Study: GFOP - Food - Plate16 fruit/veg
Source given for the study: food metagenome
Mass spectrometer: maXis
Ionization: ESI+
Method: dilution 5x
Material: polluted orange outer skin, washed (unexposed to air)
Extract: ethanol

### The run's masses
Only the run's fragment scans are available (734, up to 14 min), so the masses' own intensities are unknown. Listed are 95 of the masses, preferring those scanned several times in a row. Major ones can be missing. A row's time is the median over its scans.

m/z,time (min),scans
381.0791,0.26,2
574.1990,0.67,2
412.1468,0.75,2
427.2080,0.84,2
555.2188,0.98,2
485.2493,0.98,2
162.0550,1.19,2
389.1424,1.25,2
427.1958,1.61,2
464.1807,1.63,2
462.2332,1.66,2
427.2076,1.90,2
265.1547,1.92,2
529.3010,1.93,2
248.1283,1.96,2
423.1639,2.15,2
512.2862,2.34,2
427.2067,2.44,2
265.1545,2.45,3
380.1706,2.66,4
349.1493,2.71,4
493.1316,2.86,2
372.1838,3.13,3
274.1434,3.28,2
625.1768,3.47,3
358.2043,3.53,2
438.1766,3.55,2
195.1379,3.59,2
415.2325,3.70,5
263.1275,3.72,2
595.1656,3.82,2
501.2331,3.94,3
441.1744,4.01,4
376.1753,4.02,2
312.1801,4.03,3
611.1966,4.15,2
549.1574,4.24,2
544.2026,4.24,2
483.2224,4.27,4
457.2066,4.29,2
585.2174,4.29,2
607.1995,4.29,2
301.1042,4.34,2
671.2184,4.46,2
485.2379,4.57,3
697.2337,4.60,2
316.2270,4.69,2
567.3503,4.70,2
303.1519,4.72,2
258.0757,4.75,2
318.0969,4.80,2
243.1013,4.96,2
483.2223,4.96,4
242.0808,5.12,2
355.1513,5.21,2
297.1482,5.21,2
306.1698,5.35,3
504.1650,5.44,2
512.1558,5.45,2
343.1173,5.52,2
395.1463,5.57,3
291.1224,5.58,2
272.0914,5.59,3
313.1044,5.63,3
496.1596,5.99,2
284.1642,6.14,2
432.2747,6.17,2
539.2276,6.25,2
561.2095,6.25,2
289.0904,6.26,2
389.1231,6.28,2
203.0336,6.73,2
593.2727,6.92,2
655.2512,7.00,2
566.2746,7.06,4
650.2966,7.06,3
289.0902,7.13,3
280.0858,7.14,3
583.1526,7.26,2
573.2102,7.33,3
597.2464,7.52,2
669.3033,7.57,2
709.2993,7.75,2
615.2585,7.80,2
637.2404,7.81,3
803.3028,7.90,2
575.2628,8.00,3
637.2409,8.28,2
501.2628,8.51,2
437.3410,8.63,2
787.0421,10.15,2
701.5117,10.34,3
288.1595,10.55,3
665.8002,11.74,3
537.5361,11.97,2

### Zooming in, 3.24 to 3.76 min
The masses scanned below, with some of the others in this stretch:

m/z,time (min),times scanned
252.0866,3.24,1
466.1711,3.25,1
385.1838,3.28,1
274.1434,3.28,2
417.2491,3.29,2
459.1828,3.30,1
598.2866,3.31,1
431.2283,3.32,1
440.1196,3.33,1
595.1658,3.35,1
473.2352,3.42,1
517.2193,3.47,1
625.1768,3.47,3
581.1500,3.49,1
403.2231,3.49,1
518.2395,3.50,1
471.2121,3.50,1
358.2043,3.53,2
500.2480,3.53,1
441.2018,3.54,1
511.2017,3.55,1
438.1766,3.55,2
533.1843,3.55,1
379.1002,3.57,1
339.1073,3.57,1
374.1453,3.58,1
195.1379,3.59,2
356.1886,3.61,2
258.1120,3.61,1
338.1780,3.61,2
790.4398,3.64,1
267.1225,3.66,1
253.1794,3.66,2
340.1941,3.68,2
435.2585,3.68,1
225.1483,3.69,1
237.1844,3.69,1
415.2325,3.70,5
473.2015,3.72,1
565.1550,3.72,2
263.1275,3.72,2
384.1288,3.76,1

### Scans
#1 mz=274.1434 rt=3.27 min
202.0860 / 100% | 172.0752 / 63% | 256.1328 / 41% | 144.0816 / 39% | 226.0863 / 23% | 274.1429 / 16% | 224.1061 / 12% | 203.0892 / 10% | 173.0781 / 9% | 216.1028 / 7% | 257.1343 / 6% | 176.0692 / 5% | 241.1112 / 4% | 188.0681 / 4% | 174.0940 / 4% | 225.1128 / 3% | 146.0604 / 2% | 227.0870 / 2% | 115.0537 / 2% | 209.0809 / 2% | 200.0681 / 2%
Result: Ion C16H20NO3+, likely [M+H]+ of C16H19NO3; structure open. Estimated probability 0.93. Class: Quinolines and derivatives.
Assigned peaks:
144.0816 C10H10N+
172.0752 C11H10NO+
202.0860 C12H12NO2+ (C4H8O lost)
216.1028 C13H14NO2+ (C3H6O lost)
226.0863 C14H12NO2+
256.1328 C16H18NO2+ (H2O lost)
274.1429 C16H20NO3+ (precursor)
Chance of each structure:
COc1c(CC2OC2(C)C)c(=O)n(C)c2ccccc12 as [M+H]+: 0.14
Edulinine, COc1c(CC(O)C(C)(C)O)c(=O)n(C)c2ccccc12 as [M+H-H2O]+: 0.11
Orijanone, COc1c(CC(=O)C(C)C)c(=O)n(C)c2ccccc12 as [M+H]+: 0.11
COc1c2c(nc3c(C)cccc13)OC(C(C)(C)O)C2 as [M+H]+ (in silico): 0.06
not listed: 0.58

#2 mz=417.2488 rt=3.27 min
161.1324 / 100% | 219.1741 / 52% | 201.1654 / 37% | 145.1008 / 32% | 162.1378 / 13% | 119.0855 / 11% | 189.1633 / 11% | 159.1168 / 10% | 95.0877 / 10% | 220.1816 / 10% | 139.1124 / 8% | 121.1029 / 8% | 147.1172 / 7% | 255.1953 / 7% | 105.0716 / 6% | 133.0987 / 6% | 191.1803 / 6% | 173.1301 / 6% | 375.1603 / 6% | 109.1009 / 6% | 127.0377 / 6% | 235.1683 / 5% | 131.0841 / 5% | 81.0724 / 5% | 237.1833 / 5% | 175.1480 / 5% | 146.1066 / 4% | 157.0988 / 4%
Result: Ion C21H37O8+, likely [M+H]+ of C21H36O8; structure open. Estimated probability 0.94. Class: Prenol lipids.
Assigned peaks:
109.1009 C8H13+
119.0855 C9H11+
139.1124 C9H15O+
145.1008 C11H13+
147.1172 C11H15+
159.1168 C12H15+
161.1324 C12H17+
175.1480 C13H19+
189.1633 C14H21+
191.1803 C14H23+
219.1741 C15H23O+
255.1953 C15H27O3+

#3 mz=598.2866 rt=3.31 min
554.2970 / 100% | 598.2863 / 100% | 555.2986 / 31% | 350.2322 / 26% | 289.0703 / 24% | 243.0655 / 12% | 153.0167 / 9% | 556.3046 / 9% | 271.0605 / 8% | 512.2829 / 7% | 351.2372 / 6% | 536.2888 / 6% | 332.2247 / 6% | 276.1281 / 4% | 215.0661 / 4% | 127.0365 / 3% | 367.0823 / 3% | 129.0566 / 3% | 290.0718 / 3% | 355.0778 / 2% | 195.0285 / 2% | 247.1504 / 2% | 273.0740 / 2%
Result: Best ion formula, uncertain: C29H44NO12+. Estimated probability 0.59.
Assigned peaks:
243.0655 C14H11O4+
271.0605 C15H11O5+
289.0703 C15H13O6+
350.2322 C20H32NO4+
554.2970 C28H44NO10+ (CO2 lost)

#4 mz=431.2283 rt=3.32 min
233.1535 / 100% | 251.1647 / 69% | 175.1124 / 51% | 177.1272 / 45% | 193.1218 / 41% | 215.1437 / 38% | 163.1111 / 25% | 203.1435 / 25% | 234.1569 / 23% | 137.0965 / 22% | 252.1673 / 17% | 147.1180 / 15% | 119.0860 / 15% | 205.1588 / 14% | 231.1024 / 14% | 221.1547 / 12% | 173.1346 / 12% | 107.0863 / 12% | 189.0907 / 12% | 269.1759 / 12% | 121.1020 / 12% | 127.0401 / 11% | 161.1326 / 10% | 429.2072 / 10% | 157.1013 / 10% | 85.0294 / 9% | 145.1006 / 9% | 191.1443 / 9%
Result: Ion C21H35O9+, likely [M+H]+ of C21H34O9; structure open. Estimated probability 0.96. Class: Prenol lipids.
Assigned peaks:
85.0294 C4H5O2+
107.0863 C8H11+
119.0860 C9H11+
121.1020 C9H13+
137.0965 C9H13O+
145.1006 C11H13+
157.1013 C12H13+
161.1326 C12H17+
163.1111 C11H15O+
175.1124 C12H15O+
177.1272 C12H17O+
189.0907 C12H13O2+
193.1218 C12H17O2+
203.1435 C14H19O+
205.1588 C14H21O+
215.1437 C15H19O+
221.1547 C14H21O2+
231.1024 C14H15O3+
233.1535 C15H21O2+
251.1647 C15H23O3+
269.1759 C15H25O4+

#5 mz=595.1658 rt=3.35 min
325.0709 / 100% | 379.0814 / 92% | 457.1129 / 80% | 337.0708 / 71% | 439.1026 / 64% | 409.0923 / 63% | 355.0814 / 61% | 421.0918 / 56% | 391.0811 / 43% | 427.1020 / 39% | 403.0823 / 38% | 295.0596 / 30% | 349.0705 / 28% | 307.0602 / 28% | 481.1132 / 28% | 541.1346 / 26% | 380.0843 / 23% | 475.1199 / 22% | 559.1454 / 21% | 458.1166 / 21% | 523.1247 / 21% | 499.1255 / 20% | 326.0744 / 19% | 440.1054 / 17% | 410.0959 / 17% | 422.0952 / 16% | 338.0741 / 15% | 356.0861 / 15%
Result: Level 2: Vicenin 2 | C27H30O15 | [M+H]+ | O=c1cc(-c2ccc(O)cc2)oc2c(C3OC(CO)C(O)C(O)C3O)c(O)c(C3OC(CO)C(O)C(O)C3O)c(O)c12 Ambiguous: 5,7-dihydroxy-3-(4-hydroxyphenyl)-6,8-bis[3,4,5-trihydroxy-6-(hydroxymethyl)oxan-2-yl]chromen-4-one (O=c1c(-c2ccc(O)cc2)coc2c(C3OC(CO)C(O)C(O)C3O)c(O)c(C3OC(CO)C(O)C(O)C3O)c(O)c12) fits too. Belongs to Phenylpropanoids and polyketides / Flavonoids.
Assigned peaks:
295.0596 C17H11O5+
307.0602 C18H11O5+
325.0709 C18H13O6+
337.0708 C19H13O6+
355.0814 C19H15O7+
427.1020 C22H19O9+
457.1129 C23H21O10+
481.1132 C25H21O10+
499.1255 C25H23O11+
523.1247 C27H23O11+
541.1346 C27H25O12+ (3 H2O lost)
559.1454 C27H27O13+ (2 H2O lost)

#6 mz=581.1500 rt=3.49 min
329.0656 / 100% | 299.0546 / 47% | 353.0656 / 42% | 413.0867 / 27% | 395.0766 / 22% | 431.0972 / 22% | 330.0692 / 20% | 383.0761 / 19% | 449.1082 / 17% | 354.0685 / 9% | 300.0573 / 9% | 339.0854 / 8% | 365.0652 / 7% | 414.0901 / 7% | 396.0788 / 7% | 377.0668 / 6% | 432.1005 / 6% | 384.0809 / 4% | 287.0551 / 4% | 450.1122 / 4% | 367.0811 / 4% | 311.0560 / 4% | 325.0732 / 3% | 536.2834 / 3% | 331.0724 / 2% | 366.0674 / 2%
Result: Ion formula C26H29O15+; adduct and structure open. Estimated probability 1.00. Class: Flavonoids.
Assigned peaks:
299.0546 C16H11O6+
329.0656 C17H13O7+
339.0854 C19H15O6+
353.0656 C19H13O7+
383.0761 C20H15O8+
413.0867 C21H17O9+
431.0972 C21H19O10+
449.1082 C21H21O11+

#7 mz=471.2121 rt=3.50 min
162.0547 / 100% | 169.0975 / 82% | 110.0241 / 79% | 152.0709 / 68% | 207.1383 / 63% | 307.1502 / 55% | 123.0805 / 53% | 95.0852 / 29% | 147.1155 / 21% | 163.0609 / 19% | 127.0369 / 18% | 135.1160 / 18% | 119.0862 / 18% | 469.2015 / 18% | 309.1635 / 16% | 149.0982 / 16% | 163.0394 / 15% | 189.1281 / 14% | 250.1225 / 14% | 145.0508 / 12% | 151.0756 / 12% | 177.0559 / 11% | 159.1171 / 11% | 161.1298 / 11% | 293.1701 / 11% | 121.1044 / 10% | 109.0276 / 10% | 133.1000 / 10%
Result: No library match. Ranked ion formulas (unconfirmed): C25H31N2O7+ 0.52. The first would be C25H30N2O7 as [M+H]+. If C25H31N2O7+: assigned product ions: 309.1635 C24H21+, 307.1502 C12H23N2O7+, 250.1225 C17H16NO+, 207.1383 C13H19O2+, 189.1281 C13H17O+, 169.0975 C8H13N2O2+, 163.0394 C9H7O3+, 162.0547 C9H8NO2+, 159.1171 C12H15+, 152.0709 C8H10NO2+, 151.0756 C9H11O2+, 135.1160 C10H15+, 123.0805 C8H11O+, 119.0862 C9H11+, 110.0241 C5H4NO2+, 109.0276 C6H5O2+, 95.0852 C7H11+.

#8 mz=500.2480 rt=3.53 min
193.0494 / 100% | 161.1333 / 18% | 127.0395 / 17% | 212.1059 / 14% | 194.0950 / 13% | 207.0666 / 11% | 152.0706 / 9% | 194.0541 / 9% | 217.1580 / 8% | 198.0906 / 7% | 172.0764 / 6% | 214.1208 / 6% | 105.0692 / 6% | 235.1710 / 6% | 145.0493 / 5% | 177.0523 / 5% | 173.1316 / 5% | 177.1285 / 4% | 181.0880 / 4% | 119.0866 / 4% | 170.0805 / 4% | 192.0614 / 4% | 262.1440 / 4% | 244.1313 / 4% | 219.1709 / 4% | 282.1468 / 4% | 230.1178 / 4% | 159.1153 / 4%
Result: Best ion formula, uncertain: C24H38NO10+. Estimated probability 0.59.
Assigned peaks:
105.0692 C8H9+
127.0395 C6H7O3+
145.0493 C6H9O4+
152.0706 C8H10NO2+
161.1333 C12H17+
172.0764 C11H10NO+
173.1316 C13H17+
193.0494 C10H9O4+
198.0906 C13H12NO+
217.1580 C15H21O+

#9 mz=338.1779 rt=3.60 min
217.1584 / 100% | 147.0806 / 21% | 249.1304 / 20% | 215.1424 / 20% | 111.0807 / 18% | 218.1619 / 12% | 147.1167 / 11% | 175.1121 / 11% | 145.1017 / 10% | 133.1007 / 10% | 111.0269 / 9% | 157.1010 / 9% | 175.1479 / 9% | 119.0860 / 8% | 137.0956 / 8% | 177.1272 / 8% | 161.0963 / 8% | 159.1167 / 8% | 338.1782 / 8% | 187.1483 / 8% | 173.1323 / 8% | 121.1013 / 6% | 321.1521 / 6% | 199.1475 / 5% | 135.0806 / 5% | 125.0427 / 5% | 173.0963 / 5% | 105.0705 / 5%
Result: Ion formula C18H28NO3S+; adduct and structure open. Estimated probability 0.98.
Assigned peaks:
105.0705 C8H9+
111.0269 C6H7S+
111.0807 C7H11O+
119.0860 C9H11+
121.1013 C9H13+
125.0427 C7H9S+
133.1007 C10H13+
135.0806 C9H11O+
137.0956 C9H13O+
145.1017 C11H13+
147.0806 C10H11O+
147.1167 C11H15+
157.1010 C12H13+
159.1167 C12H15+
161.0963 C11H13O+
173.0963 C12H13O+
173.1323 C13H17+
175.1121 C12H15O+
175.1479 C13H19+
177.1272 C12H17O+
187.1483 C14H19+
199.1475 C15H19+
215.1424 C15H19O+
217.1584 C15H21O+
249.1304 C15H21OS+ (C3H7NO2 lost)
321.1521 C18H25O3S+ (NH3 lost)
338.1782 C18H28NO3S+ (precursor)

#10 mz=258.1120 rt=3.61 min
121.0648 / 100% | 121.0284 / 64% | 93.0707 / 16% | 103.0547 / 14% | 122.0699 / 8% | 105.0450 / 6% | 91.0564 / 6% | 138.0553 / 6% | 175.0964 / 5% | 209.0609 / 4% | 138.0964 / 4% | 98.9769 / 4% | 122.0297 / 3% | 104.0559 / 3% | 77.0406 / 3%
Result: Ion formula C15H16NO3+; adduct and structure open. Estimated probability 1.00.
Assigned peaks:
93.0707 C7H9+
103.0547 C8H7+
121.0284 C7H5O2+
121.0648 C8H9O+
138.0553 C7H8NO2+

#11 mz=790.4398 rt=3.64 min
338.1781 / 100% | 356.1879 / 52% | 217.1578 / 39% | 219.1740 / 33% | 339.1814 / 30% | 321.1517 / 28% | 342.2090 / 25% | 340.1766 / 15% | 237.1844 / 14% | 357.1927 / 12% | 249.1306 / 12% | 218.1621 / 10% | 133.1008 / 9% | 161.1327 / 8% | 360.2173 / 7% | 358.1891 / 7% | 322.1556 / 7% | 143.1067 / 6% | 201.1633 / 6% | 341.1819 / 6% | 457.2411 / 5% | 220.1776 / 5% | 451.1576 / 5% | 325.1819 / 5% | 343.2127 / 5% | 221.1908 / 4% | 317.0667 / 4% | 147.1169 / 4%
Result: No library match. No confident formula. Small ions: 161.1327 C12H17+, 143.1067 C8H15O2+, 133.1008 C10H13+.

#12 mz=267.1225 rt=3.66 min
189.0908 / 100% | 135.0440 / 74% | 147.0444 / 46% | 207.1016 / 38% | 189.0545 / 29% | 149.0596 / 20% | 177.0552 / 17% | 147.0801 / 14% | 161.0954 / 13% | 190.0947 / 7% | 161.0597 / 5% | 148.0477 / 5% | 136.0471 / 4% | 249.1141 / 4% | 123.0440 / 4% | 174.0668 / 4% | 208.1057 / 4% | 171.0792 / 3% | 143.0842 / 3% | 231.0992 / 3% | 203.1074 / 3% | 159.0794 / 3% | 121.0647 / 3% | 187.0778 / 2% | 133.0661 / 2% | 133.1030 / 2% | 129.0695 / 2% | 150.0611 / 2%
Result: Ion C14H19O5+, likely [M+H]+ of C14H18O5; structure open. Estimated probability 0.98. Class: Coumarans.
Assigned peaks:
123.0440 C7H7O2+
135.0440 C8H7O2+
147.0444 C9H7O2+
147.0801 C10H11O+
149.0596 C9H9O2+
161.0597 C10H9O2+
161.0954 C11H13O+
177.0552 C10H9O3+ (C4H10O2 lost)
189.0545 C11H9O3+
189.0908 C12H13O2+ (C2H6O3 lost)
207.1016 C12H15O3+ (C2H4O2 lost)
Chance of each structure for C14H18O5 [M+H]+:
CC(C)(O)C1Cc2c(ccc(CCC(=O)O)c2O)O1: 0.33
CC1(C)Oc2cc(O)c(CCC(=O)O)cc2CC1O: 0.08
CC(C)(O)C1Cc2ccc(CCC(=O)O)c(O)c2O1: 0.05
CC(C)(O)C1Cc2cc(CCC(=O)O)c(O)cc2O1 (in silico): 0.04
not listed: 0.50

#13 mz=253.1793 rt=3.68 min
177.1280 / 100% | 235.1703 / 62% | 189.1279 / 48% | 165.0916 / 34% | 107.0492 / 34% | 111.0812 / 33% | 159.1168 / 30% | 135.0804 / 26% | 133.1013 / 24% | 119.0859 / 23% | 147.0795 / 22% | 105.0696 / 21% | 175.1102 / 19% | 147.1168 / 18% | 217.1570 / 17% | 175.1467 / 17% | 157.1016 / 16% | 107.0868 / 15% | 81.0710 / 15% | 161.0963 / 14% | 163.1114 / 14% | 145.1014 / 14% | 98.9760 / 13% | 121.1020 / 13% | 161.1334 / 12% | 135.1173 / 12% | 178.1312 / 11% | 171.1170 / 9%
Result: Ion formula C15H25O3+; adduct and structure open. Estimated probability 1.00.
Assigned peaks:
105.0696 C8H9+
107.0492 C7H7O+
111.0812 C7H11O+
119.0859 C9H11+
121.1020 C9H13+
133.1013 C10H13+
135.0804 C9H11O+
135.1173 C10H15+
147.1168 C11H15+
157.1016 C12H13+
159.1168 C12H15+
161.1334 C12H17+ (C3H8O3 lost)
163.1114 C11H15O+ (C4H10O2 lost)
165.0916 C10H13O2+ (C5H12O lost)
171.1170 C13H15+
177.1280 C12H17O+ (C3H8O2 lost)
189.1279 C13H17O+
235.1703 C15H23O2+ (H2O lost)

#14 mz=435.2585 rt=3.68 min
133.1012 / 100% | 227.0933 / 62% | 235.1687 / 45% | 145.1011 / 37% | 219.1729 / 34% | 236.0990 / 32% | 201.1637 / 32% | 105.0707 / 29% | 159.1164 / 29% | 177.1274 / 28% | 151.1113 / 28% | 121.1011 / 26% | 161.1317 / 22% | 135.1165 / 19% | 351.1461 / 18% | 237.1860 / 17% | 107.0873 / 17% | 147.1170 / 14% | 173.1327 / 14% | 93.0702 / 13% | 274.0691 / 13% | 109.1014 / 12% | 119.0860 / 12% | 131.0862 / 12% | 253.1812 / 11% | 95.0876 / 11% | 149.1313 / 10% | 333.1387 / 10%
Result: Ion C21H39O9+, likely [M+H]+ of C21H38O9; structure open. Estimated probability 0.95.
Assigned peaks:
93.0702 C7H9+
105.0707 C8H9+
109.1014 C8H13+
119.0860 C9H11+
121.1011 C9H13+
131.0862 C10H11+
133.1012 C10H13+
135.1165 C10H15+
145.1011 C11H13+
147.1170 C11H15+
151.1113 C10H15O+
159.1164 C12H15+
161.1317 C12H17+
173.1327 C13H17+
177.1274 C12H17O+
201.1637 C15H21+
235.1687 C15H23O2+
237.1860 C15H25O2+

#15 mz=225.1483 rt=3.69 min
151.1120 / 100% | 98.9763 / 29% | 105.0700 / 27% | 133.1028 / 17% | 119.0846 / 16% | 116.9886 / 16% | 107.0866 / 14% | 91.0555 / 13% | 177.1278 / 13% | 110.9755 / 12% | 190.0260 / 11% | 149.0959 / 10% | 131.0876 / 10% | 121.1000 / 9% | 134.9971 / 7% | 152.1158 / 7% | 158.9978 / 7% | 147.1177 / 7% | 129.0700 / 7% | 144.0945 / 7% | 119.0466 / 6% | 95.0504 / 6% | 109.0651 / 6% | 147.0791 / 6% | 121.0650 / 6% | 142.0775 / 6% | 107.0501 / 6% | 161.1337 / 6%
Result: Ion formula C13H21O3+; adduct and structure open. Estimated probability 1.00.
Assigned peaks:
105.0700 C8H9+
107.0501 C7H7O+
107.0866 C8H11+
109.0651 C7H9O+
119.0846 C9H11+
121.0650 C8H9O+
129.0700 C10H9+
147.1177 C11H15+ (C2H6O3 lost)
149.0959 C10H13O+ (C3H8O2 lost)
151.1120 C10H15O+ (C3H6O2 lost)
177.1278 C12H17O+ (CH4O2 lost)
Chance of each structure for C13H20O3 [M+H]+:
Methyl jasmonate, CCC=CCC1C(=O)CCC1CC(=O)OC: 0.26
not listed: 0.74

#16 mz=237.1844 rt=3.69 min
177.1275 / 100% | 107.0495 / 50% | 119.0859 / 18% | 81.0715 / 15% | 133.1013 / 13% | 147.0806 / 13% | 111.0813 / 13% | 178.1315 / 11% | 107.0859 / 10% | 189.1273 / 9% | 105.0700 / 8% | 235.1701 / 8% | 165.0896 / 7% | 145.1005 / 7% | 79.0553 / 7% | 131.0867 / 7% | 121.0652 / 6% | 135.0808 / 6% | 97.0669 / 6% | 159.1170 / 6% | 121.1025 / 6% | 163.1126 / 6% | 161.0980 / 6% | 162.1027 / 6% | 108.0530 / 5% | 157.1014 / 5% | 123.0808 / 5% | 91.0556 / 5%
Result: Ion C15H25O2+, likely [M+H]+ of C15H24O2; structure open. Estimated probability 0.98.
Assigned peaks:
105.0700 C8H9+
107.0495 C7H7O+
107.0859 C8H11+
111.0813 C7H11O+
119.0859 C9H11+
121.0652 C8H9O+
123.0808 C8H11O+
133.1013 C10H13+
135.0808 C9H11O+
157.1014 C12H13+
159.1170 C12H15+
163.1126 C11H15O+ (C4H10O lost)
177.1275 C12H17O+ (C3H8O lost)
189.1273 C13H17O+

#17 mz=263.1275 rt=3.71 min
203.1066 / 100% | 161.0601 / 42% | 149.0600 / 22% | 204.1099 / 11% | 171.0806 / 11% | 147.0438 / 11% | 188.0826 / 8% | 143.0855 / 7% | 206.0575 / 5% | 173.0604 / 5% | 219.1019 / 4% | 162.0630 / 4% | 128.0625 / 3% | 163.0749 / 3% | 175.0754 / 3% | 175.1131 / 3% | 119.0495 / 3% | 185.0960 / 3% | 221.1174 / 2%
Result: Ion formula C15H19O4+; adduct and structure open. Estimated probability 1.00.
Assigned peaks:
143.0855 C11H11+
147.0438 C9H7O2+
149.0600 C9H9O2+
161.0601 C10H9O2+
171.0806 C12H11O+ (C3H8O3 lost)
173.0604 C11H9O2+ (C4H10O2 lost)
203.1066 C13H15O2+ (C2H4O2 lost)

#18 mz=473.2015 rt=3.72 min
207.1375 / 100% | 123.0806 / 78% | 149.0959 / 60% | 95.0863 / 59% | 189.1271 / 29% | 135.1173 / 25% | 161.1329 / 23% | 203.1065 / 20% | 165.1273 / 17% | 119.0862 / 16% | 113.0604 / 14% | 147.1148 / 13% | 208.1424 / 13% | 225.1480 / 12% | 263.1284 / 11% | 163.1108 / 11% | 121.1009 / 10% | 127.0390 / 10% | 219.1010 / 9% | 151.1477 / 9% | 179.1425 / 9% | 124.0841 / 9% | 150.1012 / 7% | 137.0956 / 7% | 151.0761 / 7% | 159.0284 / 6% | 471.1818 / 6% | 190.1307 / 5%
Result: Ion C22H33O11+, likely [M+H]+ of C22H32O11; structure open. Estimated probability 0.91.
Assigned peaks:
95.0863 C7H11+
113.0604 C6H9O2+
119.0862 C9H11+
121.1009 C9H13+
123.0806 C8H11O+
127.0390 C6H7O3+
135.1173 C10H15+
137.0956 C9H13O+
149.0959 C10H13O+
151.0761 C9H11O2+
151.1477 C11H19+
159.0284 C6H7O5+
161.1329 C12H17+
163.1108 C11H15O+
165.1273 C11H17O+
179.1425 C12H19O+
189.1271 C13H17O+
203.1065 C13H15O2+
207.1375 C13H19O2+
219.1010 C13H15O3+
225.1480 C13H21O3+
263.1284 C15H19O4+

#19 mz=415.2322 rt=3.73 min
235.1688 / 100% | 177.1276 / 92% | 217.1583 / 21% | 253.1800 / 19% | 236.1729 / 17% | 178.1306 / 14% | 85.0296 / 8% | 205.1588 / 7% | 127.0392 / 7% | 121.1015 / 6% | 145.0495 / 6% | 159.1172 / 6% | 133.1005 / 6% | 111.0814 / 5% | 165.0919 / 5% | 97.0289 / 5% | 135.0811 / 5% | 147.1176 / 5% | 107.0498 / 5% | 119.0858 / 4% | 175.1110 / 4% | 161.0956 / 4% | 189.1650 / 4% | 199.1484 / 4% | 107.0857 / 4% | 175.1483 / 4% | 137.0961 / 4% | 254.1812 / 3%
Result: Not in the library, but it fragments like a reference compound (CC(=O)CCC1=C(C)C(OC2OC(CO)C(O)C(O)C2O)C(O)CC1(C)C) offset by +26.0157 = +C2H2. So [M+H]+ of C21H34O8. The formula is firmer than the structure.
Assigned peaks:
97.0289 C5H5O2+
107.0857 C8H11+
111.0814 C7H11O+
119.0858 C9H11+
121.1015 C9H13+
127.0392 C6H7O3+
133.1005 C10H13+
135.0811 C9H11O+
137.0961 C9H13O+
147.1176 C11H15+
159.1172 C12H15+
161.0956 C11H13O+
165.0919 C10H13O2+
175.1110 C12H15O+
175.1483 C13H19+
177.1276 C12H17O+
199.1484 C15H19+
217.1583 C15H21O+
235.1688 C15H23O2+
253.1800 C15H25O3+

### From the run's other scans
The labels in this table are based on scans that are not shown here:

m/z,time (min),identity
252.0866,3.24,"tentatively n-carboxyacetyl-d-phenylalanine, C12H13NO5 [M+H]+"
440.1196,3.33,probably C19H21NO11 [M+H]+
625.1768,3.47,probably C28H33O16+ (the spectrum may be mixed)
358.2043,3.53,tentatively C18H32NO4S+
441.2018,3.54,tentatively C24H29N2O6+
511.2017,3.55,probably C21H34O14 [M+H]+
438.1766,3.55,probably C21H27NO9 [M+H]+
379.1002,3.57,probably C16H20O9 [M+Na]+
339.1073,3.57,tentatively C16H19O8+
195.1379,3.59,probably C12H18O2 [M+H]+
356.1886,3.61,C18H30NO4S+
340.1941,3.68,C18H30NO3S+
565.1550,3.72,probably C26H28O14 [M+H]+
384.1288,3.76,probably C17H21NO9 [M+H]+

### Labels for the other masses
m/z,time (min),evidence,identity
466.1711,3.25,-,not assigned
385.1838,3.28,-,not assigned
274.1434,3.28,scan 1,probably C16H19NO3 [M+H]+
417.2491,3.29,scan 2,probably C21H36O8 [M+H]+
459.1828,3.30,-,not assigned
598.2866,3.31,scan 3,tentatively C29H44NO12+
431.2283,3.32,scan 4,probably C21H34O9 [M+H]+
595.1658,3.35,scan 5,"putatively Vicenin 2 or an isomer, C27H30O15 [M+H]+"
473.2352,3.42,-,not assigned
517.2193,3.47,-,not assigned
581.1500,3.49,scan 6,C26H29O15+
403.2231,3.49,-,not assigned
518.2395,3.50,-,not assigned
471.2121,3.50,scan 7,not assigned
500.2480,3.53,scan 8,tentatively C24H38NO10+
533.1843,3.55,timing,probably [M+Na]+ of the molecule that gives 511.2017 (C21H34O14)
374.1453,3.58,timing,probably [M+NH4]+ of the molecule that gives 379.1002 (C16H20O9)
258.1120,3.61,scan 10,C15H16NO3+
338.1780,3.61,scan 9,C18H28NO3S+
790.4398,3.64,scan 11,not assigned
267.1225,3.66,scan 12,probably C14H18O5 [M+H]+
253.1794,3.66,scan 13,C15H25O3+
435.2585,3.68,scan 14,probably C21H38O9 [M+H]+
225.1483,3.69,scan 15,C13H21O3+
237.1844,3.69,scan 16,probably C15H24O2 [M+H]+
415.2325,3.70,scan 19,probably C21H34O8 [M+H]+
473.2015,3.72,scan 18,probably C22H32O11 [M+H]+
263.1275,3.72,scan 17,C15H19O4+

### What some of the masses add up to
- At 3.55 min, 2 masses probably come from one molecule, C21H34O14: 511.2017 [M+H]+ and 533.1843 [M+Na]+.
- At 3.57 min, 2 masses probably come from one molecule, C16H20O9: 379.1002 [M+Na]+ and 374.1453 [M+NH4]+.